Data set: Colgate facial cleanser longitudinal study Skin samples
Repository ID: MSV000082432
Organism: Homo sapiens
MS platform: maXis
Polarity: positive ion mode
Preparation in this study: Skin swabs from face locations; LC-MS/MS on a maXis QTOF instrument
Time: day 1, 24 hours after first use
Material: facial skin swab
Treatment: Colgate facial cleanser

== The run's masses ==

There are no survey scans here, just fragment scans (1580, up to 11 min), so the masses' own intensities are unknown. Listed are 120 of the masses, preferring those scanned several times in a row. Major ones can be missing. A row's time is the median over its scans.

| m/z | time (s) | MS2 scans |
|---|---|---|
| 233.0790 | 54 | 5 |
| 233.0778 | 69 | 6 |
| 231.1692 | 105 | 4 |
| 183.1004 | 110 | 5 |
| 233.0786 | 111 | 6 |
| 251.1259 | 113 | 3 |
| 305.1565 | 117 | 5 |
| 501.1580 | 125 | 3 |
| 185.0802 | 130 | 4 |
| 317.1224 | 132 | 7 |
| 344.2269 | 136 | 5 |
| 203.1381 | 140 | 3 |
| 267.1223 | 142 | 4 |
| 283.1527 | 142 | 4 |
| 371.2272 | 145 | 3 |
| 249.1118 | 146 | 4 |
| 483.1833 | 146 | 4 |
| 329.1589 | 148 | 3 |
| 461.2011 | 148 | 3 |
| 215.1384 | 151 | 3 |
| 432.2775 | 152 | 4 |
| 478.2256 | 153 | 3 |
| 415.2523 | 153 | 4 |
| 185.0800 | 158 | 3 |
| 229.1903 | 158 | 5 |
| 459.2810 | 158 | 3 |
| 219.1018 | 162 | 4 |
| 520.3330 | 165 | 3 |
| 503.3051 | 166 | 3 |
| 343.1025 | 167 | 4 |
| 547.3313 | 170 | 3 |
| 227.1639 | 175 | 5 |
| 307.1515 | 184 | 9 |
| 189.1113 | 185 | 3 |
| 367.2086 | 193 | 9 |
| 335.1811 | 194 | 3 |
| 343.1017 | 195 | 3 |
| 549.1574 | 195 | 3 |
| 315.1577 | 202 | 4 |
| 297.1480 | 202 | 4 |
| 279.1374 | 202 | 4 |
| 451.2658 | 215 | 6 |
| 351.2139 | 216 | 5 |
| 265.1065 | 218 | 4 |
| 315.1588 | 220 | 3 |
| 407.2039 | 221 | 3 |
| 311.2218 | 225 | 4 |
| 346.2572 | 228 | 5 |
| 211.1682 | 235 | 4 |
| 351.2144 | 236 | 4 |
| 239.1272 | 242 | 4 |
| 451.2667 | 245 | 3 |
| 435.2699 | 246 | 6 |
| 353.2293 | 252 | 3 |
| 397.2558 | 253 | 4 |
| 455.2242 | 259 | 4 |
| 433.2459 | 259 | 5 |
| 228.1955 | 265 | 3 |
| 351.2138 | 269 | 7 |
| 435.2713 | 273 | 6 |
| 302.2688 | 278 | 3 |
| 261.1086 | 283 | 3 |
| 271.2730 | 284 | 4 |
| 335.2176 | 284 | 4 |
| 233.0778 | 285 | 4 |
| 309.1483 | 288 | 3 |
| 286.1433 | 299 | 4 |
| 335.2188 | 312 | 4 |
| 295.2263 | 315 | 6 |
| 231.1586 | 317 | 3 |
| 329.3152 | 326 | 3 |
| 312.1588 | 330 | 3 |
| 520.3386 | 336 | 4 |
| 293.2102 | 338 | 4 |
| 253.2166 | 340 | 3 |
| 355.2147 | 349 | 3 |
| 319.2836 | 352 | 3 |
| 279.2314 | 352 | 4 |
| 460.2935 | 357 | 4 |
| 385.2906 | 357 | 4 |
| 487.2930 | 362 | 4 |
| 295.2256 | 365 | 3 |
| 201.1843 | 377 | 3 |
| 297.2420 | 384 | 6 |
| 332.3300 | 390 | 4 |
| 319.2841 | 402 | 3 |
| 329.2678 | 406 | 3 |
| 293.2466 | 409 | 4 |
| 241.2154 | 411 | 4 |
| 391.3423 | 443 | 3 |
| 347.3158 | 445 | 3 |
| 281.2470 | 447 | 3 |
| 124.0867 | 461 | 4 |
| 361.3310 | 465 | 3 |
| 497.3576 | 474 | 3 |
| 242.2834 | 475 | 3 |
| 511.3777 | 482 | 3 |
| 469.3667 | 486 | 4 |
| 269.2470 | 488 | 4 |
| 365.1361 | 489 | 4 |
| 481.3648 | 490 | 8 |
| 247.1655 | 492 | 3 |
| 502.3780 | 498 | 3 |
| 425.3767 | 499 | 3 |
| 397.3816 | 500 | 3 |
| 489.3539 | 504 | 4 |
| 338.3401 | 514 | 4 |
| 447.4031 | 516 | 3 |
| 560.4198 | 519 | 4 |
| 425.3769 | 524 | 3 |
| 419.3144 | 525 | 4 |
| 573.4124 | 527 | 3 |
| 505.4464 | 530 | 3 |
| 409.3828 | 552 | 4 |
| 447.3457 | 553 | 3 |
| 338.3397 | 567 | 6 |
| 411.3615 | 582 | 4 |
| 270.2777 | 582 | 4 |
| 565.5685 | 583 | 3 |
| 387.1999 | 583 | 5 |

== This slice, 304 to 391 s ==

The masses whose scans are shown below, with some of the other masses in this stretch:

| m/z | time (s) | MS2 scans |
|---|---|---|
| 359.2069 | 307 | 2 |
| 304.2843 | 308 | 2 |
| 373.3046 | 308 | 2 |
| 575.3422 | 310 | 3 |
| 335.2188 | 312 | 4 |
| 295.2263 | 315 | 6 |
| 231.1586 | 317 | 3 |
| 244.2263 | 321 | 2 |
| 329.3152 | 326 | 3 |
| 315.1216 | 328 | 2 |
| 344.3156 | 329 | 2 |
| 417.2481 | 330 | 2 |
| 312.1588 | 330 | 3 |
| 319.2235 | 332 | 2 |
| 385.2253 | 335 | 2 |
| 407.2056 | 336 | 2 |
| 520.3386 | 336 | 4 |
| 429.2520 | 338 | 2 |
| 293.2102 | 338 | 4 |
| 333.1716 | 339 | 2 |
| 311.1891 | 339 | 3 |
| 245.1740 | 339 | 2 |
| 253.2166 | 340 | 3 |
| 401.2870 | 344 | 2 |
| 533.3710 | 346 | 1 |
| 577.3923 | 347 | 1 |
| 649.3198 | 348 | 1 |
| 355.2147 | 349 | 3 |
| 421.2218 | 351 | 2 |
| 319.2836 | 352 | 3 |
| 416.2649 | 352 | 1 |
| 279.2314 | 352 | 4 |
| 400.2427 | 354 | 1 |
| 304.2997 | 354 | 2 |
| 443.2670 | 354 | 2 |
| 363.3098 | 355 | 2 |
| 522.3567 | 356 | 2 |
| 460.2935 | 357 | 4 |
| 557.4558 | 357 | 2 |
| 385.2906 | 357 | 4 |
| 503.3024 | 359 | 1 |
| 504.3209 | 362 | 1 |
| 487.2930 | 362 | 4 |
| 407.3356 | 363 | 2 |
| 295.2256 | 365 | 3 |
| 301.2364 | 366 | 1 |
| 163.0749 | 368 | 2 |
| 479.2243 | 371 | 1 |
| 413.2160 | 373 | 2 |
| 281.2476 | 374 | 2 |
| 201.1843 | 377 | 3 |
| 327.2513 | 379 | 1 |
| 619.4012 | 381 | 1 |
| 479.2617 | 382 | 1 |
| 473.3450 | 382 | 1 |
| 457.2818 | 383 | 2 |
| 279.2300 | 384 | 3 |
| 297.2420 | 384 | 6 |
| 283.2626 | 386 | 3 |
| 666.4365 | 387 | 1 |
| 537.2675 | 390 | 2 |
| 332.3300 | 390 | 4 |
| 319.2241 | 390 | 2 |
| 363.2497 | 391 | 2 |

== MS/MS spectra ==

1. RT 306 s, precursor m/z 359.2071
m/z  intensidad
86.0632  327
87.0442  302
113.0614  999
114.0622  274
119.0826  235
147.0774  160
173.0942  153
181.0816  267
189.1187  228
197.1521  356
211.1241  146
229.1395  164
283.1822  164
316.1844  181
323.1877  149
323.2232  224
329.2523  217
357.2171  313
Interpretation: Mass differences fit 2 H2O to 323.1877. By mass alone: 87.0442 C4H7O2+.

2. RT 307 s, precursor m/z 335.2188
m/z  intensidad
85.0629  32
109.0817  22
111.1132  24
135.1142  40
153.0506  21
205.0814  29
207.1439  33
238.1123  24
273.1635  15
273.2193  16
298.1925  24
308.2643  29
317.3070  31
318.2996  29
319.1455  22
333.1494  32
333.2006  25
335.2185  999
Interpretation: Best ion formula, uncertain: C20H31O4+. A better scan would help confirm this.

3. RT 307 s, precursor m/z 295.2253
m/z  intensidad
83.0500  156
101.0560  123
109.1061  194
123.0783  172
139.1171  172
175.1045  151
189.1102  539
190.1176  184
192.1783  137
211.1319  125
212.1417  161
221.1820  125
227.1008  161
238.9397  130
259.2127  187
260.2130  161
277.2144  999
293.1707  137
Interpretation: Best ion formula, uncertain: C18H31O3+. Some main peaks are unassigned, so the spectrum may be mixed.

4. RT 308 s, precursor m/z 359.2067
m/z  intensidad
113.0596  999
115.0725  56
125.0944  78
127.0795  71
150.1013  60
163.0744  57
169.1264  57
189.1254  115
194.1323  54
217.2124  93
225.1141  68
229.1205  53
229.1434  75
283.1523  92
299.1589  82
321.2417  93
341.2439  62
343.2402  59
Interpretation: Best ion formula, uncertain: C18H31O7+. The call may need more than this one scan. Confidence 0.52.
Peak assignments: 113.0596: C6H9O2+; 163.0744: C10H11O2+; 229.1205: C15H17O2+; 229.1434: C12H21O4+ loss of C6H10O3; 283.1523: C15H23O5+ loss of C3H8O2

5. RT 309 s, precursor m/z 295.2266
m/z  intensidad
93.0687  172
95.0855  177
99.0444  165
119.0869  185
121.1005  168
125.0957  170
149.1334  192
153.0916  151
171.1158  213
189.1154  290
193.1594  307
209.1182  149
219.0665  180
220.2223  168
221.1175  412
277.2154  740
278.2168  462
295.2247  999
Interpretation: Composition C18H31O3+; not identified further.

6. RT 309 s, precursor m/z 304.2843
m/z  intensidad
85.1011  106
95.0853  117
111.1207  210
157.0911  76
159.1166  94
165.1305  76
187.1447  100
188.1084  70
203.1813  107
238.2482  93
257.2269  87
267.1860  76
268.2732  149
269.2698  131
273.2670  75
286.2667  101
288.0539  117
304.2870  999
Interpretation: By mass alone: 95.0853 C7H11+, 85.1011 C6H13+.

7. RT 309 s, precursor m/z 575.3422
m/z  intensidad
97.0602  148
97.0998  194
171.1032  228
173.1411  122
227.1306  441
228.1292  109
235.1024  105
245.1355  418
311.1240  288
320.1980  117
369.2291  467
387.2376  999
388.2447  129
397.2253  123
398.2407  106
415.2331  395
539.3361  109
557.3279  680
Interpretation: Best ion formula, uncertain: C29H51O11+.
Peak assignments: 97.0998: C7H13+; 369.2291: C20H33O6+; 387.2376: C20H35O7+ loss of C9H16O4; 415.2331: C21H35O8+ loss of C8H16O3; 557.3279: C29H49O10+ loss of H2O

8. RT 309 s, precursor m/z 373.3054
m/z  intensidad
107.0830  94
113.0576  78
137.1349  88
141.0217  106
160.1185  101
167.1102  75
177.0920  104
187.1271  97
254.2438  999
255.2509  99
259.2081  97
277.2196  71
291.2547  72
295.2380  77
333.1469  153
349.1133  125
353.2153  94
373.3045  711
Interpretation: Best ion formula, uncertain: C20H41N2O4+.

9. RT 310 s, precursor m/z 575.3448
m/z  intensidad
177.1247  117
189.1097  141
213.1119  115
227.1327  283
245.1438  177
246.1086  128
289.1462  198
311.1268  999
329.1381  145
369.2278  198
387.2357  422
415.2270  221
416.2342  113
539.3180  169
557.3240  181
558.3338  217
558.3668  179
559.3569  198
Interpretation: Composition C29H51O11+; not identified further. A better scan would help confirm this. Some main peaks are unassigned, so the spectrum may be mixed.

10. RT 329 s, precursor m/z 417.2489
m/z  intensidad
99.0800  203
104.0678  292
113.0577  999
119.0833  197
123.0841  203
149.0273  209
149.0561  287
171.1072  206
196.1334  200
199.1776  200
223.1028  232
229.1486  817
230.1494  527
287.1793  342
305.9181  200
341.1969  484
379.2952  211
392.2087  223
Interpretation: No annotation.

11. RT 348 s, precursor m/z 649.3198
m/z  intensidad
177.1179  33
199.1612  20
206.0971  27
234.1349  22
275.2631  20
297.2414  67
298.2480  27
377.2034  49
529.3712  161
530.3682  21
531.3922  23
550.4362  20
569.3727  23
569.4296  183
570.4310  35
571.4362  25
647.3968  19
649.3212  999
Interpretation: Not annotated.

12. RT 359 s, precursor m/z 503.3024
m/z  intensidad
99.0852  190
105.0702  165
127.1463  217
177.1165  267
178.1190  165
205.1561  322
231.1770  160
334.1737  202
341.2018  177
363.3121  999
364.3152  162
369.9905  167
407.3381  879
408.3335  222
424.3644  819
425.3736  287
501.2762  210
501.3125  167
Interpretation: By mass alone: 105.0702 C8H9+.

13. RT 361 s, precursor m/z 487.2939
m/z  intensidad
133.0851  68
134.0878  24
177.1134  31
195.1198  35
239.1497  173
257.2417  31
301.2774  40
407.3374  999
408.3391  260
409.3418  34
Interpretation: Best ion formula, uncertain: C30H44ClO3+. A better scan would help confirm this. Some main peaks are unassigned, so the spectrum may be mixed.

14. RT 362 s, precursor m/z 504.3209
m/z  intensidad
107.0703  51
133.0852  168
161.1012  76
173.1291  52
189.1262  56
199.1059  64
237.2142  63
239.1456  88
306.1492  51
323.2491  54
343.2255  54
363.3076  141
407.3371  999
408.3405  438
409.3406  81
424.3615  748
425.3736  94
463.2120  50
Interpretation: [M+NH4]+ of C22H46O9S; a weak lead is C12-alkyl-5-ethoxy-sulfate, CCCCCCCCCCCCOCCOCCOCCOCCOCCOS(=O)(=O)O or something close to it. Confidence 0.59.
Peak assignments: 107.0703: C4H11O3+; 133.0852: C6H13O3+; 189.1262: C13H17O+; 239.1456: C14H23OS+; 363.3076: C20H43O5+ loss of C2H7NO4S; 407.3371: C22H47O6+ loss of H3NO3S

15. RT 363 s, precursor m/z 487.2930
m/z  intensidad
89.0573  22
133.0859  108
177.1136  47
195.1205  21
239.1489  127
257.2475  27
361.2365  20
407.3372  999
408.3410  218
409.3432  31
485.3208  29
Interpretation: Appears at about the same time as scan 14, and the two masses fit one molecule, C22H46O9S, as [M+NH4]+ there and [M+H]+ here. [M+H]+ of C22H46O9S; probably C12-alkyl-5-ethoxy-sulfate, CCCCCCCCCCCCOCCOCCOCCOCCOCCOS(=O)(=O)O or a near isomer. Confidence 0.75.
Peak assignments: 133.0859: C6H13O3+; 239.1489: C10H23O6+; 407.3372: C22H47O6+ loss of SO3

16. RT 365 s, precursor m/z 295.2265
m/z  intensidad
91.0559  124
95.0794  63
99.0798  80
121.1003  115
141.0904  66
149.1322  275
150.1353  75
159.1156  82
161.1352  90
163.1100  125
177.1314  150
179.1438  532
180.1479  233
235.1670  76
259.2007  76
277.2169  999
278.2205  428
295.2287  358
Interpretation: Ion C18H31O3+, likely [M+H]+ of C18H30O3; structure open. A better scan would help confirm this. Confidence 0.83.
Peak assignments: 99.0798: C6H11O+ loss of C12H20O2; 121.1003: C9H13+ loss of C9H18O3; 141.0904: C8H13O2+ loss of C10H18O; 149.1322: C11H17+ loss of C7H14O3; 159.1156: C12H15+; 179.1438: C12H19O+ loss of C6H12O2; 235.1670: C15H23O2+ loss of C3H8O; 277.2169: C18H29O2+ loss of H2O; 295.2287: C18H31O3+ precursor

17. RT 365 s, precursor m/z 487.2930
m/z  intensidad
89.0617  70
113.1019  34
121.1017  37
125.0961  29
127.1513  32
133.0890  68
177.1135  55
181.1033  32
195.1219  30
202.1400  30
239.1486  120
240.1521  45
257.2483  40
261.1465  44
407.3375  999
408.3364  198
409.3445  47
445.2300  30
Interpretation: Comes out with scan 14, and together they fit one molecule, C22H46O9S, as [M+NH4]+ there and [M+H]+ here. [M+H]+ of C22H46O9S; probably C12-alkyl-5-ethoxy-sulfate, CCCCCCCCCCCCOCCOCCOCCOCCOCCOS(=O)(=O)O or a near isomer. Confidence 0.72. Likely class: Organic sulfuric acids and derivatives.
Peak assignments: 239.1486: C10H23O6+; 261.1465: C16H21O3+; 407.3375: C22H47O6+ loss of SO3

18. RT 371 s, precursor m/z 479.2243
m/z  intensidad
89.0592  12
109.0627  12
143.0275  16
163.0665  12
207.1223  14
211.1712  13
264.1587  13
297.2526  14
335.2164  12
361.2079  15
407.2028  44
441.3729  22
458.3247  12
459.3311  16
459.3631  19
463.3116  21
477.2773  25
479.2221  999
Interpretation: By mass alone: 89.0592 C4H9O2+. Often a marker: 89.0592 (polyethylene glycol unit); isomers are possible.

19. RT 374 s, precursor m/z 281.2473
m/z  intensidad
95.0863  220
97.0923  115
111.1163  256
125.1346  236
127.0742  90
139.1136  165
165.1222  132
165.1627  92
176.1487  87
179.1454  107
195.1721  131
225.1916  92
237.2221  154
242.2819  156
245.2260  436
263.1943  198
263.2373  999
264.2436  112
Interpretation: Ion C18H33O2+, likely [M+H]+ of C18H32O2; structure open. Confidence 0.77.
Peak assignments: 95.0863: C7H11+ loss of C11H22O2; 111.1163: C8H15+ loss of C10H18O2; 127.0742: C7H11O2+ loss of C11H22; 165.1627: C12H21+ loss of C6H12O2; 237.2221: C16H29O+ loss of C2H4O; 245.2260: C18H29+ loss of 2 H2O; 263.2373: C18H31O+ loss of H2O

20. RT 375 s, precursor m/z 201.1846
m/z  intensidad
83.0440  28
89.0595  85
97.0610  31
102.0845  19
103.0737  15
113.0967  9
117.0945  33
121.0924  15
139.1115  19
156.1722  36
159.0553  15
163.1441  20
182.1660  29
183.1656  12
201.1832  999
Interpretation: Ion C12H25O2+, likely [M+H]+ of C12H24O2; structure open.

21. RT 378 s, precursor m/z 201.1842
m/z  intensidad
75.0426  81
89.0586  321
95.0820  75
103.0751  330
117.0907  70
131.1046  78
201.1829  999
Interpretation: Ion C12H25O2+, likely [M+H]+ of C12H24O2; structure open. Confidence 0.93. Likely class: Fatty Acyls.
Peak assignments: 75.0426: C3H7O2+ loss of C9H18; 103.0751: C5H11O2+ loss of C7H14; 117.0907: C6H13O2+ loss of C6H12; 201.1829: C12H25O2+ precursor

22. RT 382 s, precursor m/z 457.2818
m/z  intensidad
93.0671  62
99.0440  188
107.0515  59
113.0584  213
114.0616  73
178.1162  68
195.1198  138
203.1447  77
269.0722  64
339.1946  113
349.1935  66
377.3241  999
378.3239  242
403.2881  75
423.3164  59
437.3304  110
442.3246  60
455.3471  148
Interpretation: Best ion formula, uncertain: C21H45O8S+. Confidence 0.58.
Structure candidates for C21H44O8S [M+H]+, most likely first: CCCCCCCCCCCCCOCCOCCOCCOCCOS(=O)(=O)O: 38%; something else: 62%
Peak assignments: 99.0440: C5H7O2+; 107.0515: C4H11OS+; 113.0584: C6H9O2+; 195.1198: C12H19S+; 203.1447: C11H23OS+; 377.3241: C21H45O5+ loss of SO3

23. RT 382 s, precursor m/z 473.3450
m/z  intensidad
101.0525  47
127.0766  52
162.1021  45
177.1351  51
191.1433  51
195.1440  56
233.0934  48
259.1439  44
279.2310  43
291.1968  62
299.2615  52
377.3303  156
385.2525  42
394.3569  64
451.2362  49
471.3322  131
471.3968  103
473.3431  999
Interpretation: Best ion formula, uncertain: C26H49O7+. A better scan would help confirm this.

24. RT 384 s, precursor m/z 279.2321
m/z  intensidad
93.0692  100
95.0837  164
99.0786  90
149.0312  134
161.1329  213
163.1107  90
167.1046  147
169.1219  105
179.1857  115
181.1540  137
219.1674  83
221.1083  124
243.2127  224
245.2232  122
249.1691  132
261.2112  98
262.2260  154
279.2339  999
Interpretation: Composition C18H31O2+; not identified further. A better scan would help confirm this.

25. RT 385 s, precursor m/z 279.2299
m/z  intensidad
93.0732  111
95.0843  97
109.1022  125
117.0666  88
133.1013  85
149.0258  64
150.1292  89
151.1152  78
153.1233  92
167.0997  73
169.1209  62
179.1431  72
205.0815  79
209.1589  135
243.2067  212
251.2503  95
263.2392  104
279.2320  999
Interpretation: Composition C18H31O2+; not identified further. A better scan would help confirm this.

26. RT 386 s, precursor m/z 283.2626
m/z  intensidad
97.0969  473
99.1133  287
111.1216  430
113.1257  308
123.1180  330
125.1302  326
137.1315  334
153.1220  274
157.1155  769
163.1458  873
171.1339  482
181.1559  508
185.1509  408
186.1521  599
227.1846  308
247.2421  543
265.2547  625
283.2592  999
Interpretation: Mass differences fit 2 H2O to 247.2421.

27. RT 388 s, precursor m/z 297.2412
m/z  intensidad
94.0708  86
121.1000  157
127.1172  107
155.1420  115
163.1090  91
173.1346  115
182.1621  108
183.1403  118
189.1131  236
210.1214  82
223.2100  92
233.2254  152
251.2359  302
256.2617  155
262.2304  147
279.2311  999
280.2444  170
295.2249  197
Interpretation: Ion C18H33O3+, likely [M+H]+ of C18H32O3; structure open. Confidence 0.83.
Peak assignments: 121.1000: C9H13+ loss of C9H20O3; 155.1420: C10H19O+ loss of C8H14O2; 233.2254: C17H29+ loss of CH2O2 + H2O; 251.2359: C17H31O+ loss of CH2O2; 279.2311: C18H31O2+ loss of H2O

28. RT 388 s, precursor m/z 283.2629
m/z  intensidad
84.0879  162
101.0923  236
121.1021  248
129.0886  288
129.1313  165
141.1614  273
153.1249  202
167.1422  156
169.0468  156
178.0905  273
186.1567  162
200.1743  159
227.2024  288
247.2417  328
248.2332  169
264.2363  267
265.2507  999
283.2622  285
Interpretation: Ion C18H35O2+, likely [M+H]+ of C18H34O2; structure open. Some main peaks are unassigned, so the spectrum may be mixed.

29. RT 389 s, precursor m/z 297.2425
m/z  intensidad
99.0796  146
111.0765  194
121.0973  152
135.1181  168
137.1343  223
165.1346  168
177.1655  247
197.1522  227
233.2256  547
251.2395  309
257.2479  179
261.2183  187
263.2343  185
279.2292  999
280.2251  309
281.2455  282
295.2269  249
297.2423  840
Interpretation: Composition C18H33O3+; not identified further.

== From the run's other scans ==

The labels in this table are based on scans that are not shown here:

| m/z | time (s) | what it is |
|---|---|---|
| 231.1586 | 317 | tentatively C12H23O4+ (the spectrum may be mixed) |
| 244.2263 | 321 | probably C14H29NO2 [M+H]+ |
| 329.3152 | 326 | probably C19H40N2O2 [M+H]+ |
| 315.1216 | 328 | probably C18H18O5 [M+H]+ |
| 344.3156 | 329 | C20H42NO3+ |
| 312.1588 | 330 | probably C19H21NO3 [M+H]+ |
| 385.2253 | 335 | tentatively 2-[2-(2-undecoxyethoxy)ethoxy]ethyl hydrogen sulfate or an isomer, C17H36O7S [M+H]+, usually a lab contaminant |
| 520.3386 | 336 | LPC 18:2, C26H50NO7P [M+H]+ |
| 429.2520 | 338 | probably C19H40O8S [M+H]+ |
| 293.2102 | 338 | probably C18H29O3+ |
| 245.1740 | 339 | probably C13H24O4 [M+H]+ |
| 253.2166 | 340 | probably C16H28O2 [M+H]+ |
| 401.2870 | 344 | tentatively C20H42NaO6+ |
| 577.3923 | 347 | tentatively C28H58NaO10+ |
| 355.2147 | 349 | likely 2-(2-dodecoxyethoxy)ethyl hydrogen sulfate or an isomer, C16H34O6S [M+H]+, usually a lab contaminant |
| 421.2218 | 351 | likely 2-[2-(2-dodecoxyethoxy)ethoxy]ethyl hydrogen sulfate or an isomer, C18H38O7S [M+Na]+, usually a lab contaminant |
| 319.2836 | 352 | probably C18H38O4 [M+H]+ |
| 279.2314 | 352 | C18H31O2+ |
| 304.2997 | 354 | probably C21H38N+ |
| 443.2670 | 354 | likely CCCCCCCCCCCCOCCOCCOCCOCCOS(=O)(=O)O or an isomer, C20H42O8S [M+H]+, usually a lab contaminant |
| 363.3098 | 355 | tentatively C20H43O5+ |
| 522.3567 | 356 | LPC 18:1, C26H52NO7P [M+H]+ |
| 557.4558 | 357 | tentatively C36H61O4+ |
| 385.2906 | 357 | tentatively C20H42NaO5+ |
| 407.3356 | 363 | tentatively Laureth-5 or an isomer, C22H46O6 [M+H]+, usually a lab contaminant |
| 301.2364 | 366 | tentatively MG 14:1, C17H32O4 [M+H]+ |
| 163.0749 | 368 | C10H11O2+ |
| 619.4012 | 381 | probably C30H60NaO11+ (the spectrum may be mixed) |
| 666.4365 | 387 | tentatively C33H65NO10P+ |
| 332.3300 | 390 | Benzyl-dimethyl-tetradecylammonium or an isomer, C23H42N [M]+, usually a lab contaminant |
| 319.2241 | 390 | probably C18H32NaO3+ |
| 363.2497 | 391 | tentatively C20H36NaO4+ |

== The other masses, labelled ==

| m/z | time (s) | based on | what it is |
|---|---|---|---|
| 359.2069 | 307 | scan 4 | tentatively C18H31O7+ |
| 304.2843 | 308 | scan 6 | unassigned |
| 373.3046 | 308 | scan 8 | tentatively C20H41N2O4+ |
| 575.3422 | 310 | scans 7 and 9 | tentatively C29H51O11+ |
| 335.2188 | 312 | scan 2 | tentatively C20H31O4+ |
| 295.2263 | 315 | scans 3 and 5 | tentatively C18H31O3+ (the spectrum may be mixed) |
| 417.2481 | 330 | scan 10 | unassigned |
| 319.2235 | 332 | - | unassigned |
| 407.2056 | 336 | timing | probably [M+Na]+ of the molecule that gives 385.2253 (C17H36O7S), usually a lab contaminant |
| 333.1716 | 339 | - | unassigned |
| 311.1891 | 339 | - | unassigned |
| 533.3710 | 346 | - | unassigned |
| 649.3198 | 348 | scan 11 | unassigned |
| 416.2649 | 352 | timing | probably [M+NH4]+ of the molecule that gives 421.2218 (C18H38O7S), usually a lab contaminant |
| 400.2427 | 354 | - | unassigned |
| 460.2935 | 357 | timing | probably [M+NH4]+ of the molecule that gives 443.2670 (likely CCCCCCCCCCCCOCCOCCOCCOCCOS(=O)(=O)O or an isomer), usually a lab contaminant |
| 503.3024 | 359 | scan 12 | unassigned |
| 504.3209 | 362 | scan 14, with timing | probably [M+NH4]+ of the molecule that gives 487.2930 (likely C12-alkyl-5-ethoxy-sulfate or an isomer), usually a lab contaminant |
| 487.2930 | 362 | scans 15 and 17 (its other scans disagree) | likely C12-alkyl-5-ethoxy-sulfate or an isomer, C22H46O9S [M+H]+, usually a lab contaminant |
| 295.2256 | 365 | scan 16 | probably C18H30O3 [M+H]+ |
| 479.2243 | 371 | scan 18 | unassigned |
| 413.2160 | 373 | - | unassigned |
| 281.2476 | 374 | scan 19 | probably C18H32O2 [M+H]+ |
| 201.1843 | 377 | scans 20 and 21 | probably C12H24O2 [M+H]+ |
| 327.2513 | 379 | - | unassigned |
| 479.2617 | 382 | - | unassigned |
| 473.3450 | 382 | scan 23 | tentatively C26H49O7+ |
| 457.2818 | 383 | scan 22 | tentatively C21H45O8S+ |
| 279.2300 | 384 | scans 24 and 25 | probably C18H31O2+ |
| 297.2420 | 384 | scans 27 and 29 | probably C18H32O3 [M+H]+ |
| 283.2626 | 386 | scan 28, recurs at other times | probably C18H34O2 [M+H]+ (the spectrum may be mixed) (perhaps background, or a peak's tail) |
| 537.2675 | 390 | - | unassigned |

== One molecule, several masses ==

- At 335 s, 2 masses probably come from one molecule, tentatively 2-[2-(2-undecoxyethoxy)ethoxy]ethyl hydrogen sulfate or an isomer (C17H36O7S), usually a lab contaminant: 385.2253 [M+H]+ and 407.2056 [M+Na]+.
- At 351 s, 2 masses probably come from one molecule, likely 2-[2-(2-dodecoxyethoxy)ethoxy]ethyl hydrogen sulfate or an isomer (C18H38O7S), usually a lab contaminant: 421.2218 [M+Na]+ and 416.2649 [M+NH4]+.
- At 354 s, 2 masses probably come from one molecule, likely CCCCCCCCCCCCOCCOCCOCCOCCOS(=O)(=O)O or an isomer (C20H42O8S), usually a lab contaminant: 443.2670 [M+H]+ and 460.2935 [M+NH4]+.
- At 362 s, 2 masses probably come from one molecule, likely C12-alkyl-5-ethoxy-sulfate or an isomer (C22H46O9S), usually a lab contaminant: 487.2930 [M+H]+ and 504.3209 [M+NH4]+.